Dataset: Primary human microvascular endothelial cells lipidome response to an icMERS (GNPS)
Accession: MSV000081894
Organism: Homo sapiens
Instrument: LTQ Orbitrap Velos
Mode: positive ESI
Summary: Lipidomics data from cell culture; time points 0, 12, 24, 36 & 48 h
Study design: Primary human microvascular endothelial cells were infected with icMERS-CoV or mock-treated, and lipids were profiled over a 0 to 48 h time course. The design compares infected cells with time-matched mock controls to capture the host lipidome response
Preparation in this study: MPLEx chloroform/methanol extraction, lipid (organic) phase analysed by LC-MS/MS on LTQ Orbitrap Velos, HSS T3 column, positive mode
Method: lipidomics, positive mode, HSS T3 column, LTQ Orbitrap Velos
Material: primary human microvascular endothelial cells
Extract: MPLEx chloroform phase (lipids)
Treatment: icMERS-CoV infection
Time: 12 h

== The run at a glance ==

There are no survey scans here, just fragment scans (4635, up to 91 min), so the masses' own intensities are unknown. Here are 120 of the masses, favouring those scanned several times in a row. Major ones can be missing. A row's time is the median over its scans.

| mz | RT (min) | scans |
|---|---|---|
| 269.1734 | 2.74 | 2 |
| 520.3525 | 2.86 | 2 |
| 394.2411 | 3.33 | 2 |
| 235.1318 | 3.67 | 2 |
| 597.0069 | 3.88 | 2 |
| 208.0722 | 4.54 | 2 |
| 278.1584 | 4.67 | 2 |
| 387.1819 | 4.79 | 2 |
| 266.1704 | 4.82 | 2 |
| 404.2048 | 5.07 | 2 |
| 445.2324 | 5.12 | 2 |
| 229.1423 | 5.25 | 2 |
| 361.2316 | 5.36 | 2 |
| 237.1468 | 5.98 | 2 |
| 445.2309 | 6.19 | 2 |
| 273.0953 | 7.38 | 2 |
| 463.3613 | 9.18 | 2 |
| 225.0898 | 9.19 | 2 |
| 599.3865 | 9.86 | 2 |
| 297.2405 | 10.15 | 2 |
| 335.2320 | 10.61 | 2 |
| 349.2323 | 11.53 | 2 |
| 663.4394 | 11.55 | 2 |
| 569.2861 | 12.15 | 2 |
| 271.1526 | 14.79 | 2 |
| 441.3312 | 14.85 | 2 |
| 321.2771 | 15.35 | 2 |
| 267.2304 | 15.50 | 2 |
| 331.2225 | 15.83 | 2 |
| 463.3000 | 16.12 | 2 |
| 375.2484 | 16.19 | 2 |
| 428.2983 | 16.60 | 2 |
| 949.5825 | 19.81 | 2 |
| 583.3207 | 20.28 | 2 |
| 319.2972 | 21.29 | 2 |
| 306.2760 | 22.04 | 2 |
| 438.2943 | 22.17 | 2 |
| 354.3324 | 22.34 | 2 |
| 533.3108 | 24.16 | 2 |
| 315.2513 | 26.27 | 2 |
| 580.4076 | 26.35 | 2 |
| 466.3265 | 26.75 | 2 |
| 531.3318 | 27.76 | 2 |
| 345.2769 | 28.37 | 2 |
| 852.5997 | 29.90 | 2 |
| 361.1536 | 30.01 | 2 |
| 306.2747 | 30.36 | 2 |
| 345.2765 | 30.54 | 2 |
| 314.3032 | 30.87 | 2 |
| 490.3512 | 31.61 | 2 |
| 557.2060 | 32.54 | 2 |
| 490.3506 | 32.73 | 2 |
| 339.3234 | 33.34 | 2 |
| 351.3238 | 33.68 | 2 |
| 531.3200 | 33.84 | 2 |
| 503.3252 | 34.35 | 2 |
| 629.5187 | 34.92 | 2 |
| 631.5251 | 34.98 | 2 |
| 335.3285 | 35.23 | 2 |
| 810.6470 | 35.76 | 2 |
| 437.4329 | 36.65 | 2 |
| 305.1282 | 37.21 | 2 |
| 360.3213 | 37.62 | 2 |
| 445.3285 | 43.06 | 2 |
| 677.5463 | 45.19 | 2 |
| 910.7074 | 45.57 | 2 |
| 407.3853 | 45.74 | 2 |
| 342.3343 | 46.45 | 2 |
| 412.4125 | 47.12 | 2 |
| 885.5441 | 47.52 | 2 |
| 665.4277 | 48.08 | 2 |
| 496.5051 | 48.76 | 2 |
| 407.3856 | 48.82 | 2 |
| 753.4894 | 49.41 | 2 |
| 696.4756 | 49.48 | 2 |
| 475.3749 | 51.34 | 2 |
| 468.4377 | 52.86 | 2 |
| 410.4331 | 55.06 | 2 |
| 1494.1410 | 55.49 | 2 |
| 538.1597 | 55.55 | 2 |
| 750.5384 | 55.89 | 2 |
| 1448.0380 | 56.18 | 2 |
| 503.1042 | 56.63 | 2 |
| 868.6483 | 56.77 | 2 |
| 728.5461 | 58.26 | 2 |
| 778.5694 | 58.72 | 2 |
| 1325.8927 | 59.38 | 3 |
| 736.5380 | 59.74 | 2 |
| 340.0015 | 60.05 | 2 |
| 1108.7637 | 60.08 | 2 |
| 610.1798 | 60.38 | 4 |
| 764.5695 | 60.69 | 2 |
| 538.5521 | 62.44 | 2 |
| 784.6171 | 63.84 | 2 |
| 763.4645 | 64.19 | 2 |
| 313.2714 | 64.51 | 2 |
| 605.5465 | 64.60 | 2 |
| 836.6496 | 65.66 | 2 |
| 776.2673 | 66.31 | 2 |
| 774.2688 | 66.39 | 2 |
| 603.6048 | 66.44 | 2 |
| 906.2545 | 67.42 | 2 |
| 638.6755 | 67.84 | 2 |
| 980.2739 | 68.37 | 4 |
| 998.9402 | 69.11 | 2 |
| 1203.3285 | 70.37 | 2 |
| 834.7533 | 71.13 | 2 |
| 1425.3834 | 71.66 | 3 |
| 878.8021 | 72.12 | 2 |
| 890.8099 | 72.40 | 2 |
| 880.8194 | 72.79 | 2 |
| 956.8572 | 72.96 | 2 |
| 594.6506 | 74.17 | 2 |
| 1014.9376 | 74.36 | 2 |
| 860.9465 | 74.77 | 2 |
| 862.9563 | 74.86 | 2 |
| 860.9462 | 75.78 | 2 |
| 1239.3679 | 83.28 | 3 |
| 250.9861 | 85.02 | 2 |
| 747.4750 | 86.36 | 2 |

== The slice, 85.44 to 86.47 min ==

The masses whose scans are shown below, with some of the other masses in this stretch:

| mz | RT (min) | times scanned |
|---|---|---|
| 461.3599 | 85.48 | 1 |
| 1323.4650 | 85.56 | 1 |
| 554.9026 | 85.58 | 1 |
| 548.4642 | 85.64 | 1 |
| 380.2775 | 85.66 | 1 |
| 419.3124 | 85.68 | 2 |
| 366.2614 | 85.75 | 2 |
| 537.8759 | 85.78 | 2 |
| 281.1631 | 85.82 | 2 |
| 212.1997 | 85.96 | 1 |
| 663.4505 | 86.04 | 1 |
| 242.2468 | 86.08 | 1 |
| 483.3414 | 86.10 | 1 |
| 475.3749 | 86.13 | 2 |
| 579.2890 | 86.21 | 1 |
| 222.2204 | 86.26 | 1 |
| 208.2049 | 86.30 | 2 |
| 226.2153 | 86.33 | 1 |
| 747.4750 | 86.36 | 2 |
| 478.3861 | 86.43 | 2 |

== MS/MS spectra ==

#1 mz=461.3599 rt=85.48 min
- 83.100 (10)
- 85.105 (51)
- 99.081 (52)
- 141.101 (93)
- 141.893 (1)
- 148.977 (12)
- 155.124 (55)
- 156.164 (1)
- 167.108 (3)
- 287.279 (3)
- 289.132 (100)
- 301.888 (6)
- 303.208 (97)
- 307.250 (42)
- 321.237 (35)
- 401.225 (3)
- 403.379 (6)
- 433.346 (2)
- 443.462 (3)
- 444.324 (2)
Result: Ion formula probably C29H49O4+. This ion alone may not settle the call. Some main peaks are unassigned, so the spectrum may be mixed.

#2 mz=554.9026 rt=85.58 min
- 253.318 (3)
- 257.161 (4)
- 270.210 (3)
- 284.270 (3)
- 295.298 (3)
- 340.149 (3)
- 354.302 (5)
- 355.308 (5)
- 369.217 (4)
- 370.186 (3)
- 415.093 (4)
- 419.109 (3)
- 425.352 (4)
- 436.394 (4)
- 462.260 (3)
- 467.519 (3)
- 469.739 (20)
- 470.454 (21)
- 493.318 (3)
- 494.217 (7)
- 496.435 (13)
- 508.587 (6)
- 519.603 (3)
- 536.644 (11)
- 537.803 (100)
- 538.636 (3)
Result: Likely inorganic or metal-containing ion. This scan alone may not settle the call. (p = 0.78)

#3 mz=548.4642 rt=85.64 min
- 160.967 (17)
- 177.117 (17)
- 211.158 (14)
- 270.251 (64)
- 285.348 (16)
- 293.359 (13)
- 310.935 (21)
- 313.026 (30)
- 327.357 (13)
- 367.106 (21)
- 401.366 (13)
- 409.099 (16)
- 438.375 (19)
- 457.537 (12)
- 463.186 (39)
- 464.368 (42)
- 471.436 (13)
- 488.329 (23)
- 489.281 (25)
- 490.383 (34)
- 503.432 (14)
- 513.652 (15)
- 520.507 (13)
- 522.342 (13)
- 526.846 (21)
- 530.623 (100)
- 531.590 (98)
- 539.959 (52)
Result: Ion formula probably C34H62NO4+. This scan alone may not settle the call. Some main peaks are unassigned, so the spectrum may be mixed.

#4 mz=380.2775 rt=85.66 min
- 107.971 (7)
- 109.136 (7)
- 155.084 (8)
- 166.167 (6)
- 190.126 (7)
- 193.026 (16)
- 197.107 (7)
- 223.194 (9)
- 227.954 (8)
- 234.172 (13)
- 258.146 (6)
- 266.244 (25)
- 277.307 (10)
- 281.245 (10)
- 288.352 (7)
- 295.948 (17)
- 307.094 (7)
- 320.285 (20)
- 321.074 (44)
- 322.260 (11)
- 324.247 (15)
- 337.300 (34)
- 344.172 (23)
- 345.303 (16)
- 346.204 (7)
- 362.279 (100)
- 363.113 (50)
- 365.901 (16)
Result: Ion formula probably C22H38NO4+.

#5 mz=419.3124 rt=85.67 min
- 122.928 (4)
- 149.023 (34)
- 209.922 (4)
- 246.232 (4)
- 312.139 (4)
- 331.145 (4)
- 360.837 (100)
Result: Ion C26H43O4+, likely [M+H]+ of C26H42O4; structure open. Some main peaks are unassigned, so the spectrum may be mixed.

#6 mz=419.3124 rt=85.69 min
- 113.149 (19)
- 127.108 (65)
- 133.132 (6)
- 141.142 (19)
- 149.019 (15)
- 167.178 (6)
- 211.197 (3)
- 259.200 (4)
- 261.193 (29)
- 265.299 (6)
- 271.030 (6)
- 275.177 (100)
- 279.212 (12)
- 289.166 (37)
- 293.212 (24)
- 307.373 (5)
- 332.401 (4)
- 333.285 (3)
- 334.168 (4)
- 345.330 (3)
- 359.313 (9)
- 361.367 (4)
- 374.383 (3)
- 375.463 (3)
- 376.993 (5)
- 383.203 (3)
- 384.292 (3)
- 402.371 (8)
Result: Ion formula probably C26H43O4+. Some main peaks are unassigned, so the spectrum may be mixed.

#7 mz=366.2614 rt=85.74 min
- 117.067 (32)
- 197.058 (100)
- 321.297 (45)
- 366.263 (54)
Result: Ion formula probably C21H36NO4+. This scan alone may not settle the call.

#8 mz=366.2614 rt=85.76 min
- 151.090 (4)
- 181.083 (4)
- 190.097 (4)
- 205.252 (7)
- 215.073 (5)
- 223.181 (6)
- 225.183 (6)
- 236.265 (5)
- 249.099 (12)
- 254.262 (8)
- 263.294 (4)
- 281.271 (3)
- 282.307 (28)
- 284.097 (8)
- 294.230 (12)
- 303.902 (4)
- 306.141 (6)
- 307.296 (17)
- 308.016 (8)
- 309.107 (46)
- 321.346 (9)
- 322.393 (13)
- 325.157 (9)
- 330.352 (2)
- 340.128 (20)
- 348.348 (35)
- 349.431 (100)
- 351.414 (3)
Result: Ion formula probably C21H36NO4+. Some main peaks are unassigned, so the spectrum may be mixed.

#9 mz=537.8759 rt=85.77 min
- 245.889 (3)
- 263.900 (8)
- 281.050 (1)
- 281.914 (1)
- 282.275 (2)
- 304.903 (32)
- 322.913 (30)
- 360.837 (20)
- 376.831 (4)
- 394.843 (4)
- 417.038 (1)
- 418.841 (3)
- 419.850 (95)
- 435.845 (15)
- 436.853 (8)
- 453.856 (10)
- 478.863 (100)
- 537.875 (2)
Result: Likely inorganic or metal-containing ion. (p = 0.80)

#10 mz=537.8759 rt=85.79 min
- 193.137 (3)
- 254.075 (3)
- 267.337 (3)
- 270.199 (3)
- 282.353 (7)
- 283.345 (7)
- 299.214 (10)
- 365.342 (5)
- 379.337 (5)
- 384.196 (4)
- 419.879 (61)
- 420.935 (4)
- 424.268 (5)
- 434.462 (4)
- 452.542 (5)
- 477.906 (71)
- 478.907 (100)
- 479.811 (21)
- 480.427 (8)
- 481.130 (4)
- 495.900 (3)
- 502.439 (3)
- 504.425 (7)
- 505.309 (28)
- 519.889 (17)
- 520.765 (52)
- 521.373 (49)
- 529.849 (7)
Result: Likely inorganic or metal-containing ion. This scan alone may not settle the call. (p = 0.78)

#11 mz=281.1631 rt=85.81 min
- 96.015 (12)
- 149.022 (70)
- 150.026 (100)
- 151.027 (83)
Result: Ion formula probably C18H21N2O+. This scan alone may not settle the call.

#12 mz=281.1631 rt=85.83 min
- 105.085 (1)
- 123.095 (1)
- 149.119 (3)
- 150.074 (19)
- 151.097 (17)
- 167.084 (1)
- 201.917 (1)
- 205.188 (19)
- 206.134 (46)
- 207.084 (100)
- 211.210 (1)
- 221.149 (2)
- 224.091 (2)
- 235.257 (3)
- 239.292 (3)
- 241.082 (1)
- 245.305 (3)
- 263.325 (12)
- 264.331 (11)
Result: Ion formula probably C18H21N2O+. This scan alone may not settle the call. Some main peaks are unassigned, so the spectrum may be mixed.

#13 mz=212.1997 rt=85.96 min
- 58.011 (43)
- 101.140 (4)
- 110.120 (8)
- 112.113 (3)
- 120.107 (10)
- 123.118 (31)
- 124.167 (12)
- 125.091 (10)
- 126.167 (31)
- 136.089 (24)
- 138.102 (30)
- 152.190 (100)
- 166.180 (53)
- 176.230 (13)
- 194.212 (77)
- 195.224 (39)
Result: Ion formula probably C13H26NO+. This scan alone may not settle the call. Some main peaks are unassigned, so the spectrum may be mixed.

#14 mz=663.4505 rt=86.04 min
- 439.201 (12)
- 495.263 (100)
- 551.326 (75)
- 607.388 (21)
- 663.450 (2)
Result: Likely Tris(2,4-di-tert-butylphenyl)phosphate, CC(C)(C)c1ccc(OP(=O)(Oc2ccc(C(C)(C)C)cc2C(C)(C)C)Oc2ccc(C(C)(C)C)cc2C(C)(C)C)c(C(C)(C)C)c1 or a close isomer (C42H63O4P, [M+H]+). (p = 0.75). Class: Organic phosphoric acids and derivatives.
Candidates for C42H63O4P [M+H]+, with the chance of each: Tris(2,4-di-tert-butylphenyl)phosphate, CC(C)(C)c1ccc(OP(=O)(Oc2ccc(C(C)(C)C)cc2C(C)(C)C)Oc2ccc(C(C)(C)C)cc2C(C)(C)C)c(C(C)(C)C)c1, p=43%; tris(3,5-ditert-butylphenyl) phosphate, CC(C)(C)c1cc(OP(=O)(Oc2cc(C(C)(C)C)cc(C(C)(C)C)c2)Oc2cc(C(C)(C)C)cc(C(C)(C)C)c2)cc(C(C)(C)C)c1, p=4%; not listed, p=53%
Annotated peaks: m/z 439.201 C26H32O4P+; m/z 495.263 C30H40O4P+; m/z 551.326 C34H48O4P+; m/z 607.388 C38H56O4P+ (C4H8 lost); m/z 663.450 precursor

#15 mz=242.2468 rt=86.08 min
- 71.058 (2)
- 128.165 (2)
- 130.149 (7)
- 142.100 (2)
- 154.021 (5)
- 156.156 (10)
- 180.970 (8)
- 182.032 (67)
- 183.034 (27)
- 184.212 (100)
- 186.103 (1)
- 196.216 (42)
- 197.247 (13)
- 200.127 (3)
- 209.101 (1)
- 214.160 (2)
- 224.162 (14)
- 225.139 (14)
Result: Ion formula probably C15H32NO+. This scan alone may not settle the call. Some main peaks are unassigned, so the spectrum may be mixed.

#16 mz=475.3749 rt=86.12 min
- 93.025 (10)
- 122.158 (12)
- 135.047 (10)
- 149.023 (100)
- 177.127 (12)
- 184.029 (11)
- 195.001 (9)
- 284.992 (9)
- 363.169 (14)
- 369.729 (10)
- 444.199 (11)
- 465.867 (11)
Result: Ion formula probably C30H51O4+. (p = 0.79).
Candidates for C30H50O4 [M+H]+, with the chance of each: Diundecyl phthalate, CCCCCCCCCCCOC(=O)c1ccccc1C(=O)OCCCCCCCCCCC, p=16%; bis(9-methyldecyl) benzene-1,2-dicarboxylate, CC(C)CCCCCCCCOC(=O)c1ccccc1C(=O)OCCCCCCCCC(C)C, p=4%; bis(2-propyloctyl) benzene-1,2-dicarboxylate, CCCCCCC(CCC)COC(=O)c1ccccc1C(=O)OCC(CCC)CCCCCC, p=3%; not listed, p=77%
Annotated peaks: m/z 149.023 C8H5O3+; m/z 177.127 C12H17O+

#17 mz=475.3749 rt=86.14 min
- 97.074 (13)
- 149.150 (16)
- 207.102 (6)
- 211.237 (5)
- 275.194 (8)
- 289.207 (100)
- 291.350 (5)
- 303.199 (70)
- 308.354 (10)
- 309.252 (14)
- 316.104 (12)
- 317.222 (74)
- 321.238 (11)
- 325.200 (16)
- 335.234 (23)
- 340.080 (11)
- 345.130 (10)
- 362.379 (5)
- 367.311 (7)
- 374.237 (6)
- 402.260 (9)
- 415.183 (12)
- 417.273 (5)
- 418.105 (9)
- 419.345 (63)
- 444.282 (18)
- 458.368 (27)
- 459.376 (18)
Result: Ion formula probably C30H51O4+. This scan alone may not settle the call. Some main peaks are unassigned, so the spectrum may be mixed.

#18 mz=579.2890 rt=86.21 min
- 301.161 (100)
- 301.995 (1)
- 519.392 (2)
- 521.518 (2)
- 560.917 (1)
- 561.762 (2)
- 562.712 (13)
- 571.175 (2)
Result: Ion formula probably C32H44NaO8+. This scan alone may not settle the call. (p = 0.73).
Candidates for C32H44O8 [M+Na]+, with the chance of each: Cucurbitacin E, CC(=O)OC(C)(C)C=CC(=O)C(C)(O)C1C(O)CC2(C)C3CC=C4C(C=C(O)C(=O)C4(C)C)C3(C)C(=O)CC12C, p=13%; not listed, p=87%
Annotated peaks: m/z 301.161 C13H26NaO6+

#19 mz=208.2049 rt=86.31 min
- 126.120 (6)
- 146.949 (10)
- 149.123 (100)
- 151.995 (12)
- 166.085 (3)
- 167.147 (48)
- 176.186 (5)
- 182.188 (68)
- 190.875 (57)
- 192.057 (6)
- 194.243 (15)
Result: Ion formula probably C14H26N+. Some main peaks are unassigned, so the spectrum may be mixed.

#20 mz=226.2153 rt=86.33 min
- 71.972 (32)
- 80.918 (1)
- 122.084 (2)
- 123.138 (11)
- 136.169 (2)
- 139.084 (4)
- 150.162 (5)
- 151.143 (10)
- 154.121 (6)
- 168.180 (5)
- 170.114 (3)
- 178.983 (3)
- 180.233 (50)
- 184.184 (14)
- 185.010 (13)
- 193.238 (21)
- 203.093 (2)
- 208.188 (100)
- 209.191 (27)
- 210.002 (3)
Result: Ion formula probably C14H28NO+. This ion alone may not settle the call. Some main peaks are unassigned, so the spectrum may be mixed.

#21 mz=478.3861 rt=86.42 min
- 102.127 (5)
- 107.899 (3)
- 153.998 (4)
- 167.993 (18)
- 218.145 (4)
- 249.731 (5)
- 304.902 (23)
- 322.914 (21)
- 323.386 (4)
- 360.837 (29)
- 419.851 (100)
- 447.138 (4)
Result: Ion formula C29H52NO4+; adduct and structure open. This scan alone may not settle the call. Some main peaks are unassigned, so the spectrum may be mixed.

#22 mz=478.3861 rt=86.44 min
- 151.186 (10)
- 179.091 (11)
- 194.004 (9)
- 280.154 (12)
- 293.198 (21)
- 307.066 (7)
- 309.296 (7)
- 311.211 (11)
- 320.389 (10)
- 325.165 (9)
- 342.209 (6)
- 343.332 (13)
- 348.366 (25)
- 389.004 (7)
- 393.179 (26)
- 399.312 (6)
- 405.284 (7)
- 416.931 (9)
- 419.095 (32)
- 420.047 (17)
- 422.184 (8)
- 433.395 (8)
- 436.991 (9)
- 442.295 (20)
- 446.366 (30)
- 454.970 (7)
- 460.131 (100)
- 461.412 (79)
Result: Ion formula C29H52NO4+; adduct and structure open. This scan alone may not settle the call.

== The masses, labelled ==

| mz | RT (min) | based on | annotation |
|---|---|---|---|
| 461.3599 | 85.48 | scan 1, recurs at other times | tentatively C29H49O4+ (the spectrum may be mixed) (perhaps background, or a peak's tail) |
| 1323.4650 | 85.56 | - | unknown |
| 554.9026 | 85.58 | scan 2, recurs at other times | probably an inorganic or metal-containing ion (perhaps background, or a peak's tail) |
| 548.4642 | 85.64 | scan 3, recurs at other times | tentatively C34H62NO4+ (the spectrum may be mixed) (perhaps background, or a peak's tail) |
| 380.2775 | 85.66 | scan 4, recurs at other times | tentatively C22H38NO4+ (perhaps background, or a peak's tail) |
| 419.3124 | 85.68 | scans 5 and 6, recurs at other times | probably C26H42O4 [M+H]+ (the spectrum may be mixed) (perhaps background, or a peak's tail) |
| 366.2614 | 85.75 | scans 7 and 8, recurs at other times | tentatively C21H36NO4+ (perhaps background, or a peak's tail) |
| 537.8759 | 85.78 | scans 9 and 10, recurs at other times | probably an inorganic or metal-containing ion (perhaps background, or a peak's tail) |
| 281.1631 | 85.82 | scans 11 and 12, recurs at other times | tentatively C18H21N2O+ (perhaps background, or a peak's tail) |
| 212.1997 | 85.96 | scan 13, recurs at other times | tentatively C13H26NO+ (the spectrum may be mixed) (perhaps background, or a peak's tail) |
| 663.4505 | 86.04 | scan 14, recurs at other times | likely Tris(2,4-di-tert-butylphenyl)phosphate or an isomer, C42H63O4P [M+H]+, usually a lab contaminant (perhaps background, or a peak's tail) |
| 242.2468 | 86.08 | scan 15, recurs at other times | tentatively C15H32NO+ (the spectrum may be mixed) (perhaps background, or a peak's tail) |
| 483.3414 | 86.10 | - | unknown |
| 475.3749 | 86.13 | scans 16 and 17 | tentatively C30H51O4+ |
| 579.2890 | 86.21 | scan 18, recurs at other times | tentatively C32H44NaO8+ (perhaps background, or a peak's tail) |
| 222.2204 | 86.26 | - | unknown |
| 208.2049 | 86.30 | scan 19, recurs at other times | tentatively C14H26N+ (the spectrum may be mixed) (perhaps background, or a peak's tail) |
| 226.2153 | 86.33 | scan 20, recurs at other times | tentatively C14H28NO+ (the spectrum may be mixed) (perhaps background, or a peak's tail) |
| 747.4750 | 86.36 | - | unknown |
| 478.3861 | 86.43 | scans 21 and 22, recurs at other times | probably C29H52NO4+ (the spectrum may be mixed) (perhaps background, or a peak's tail) |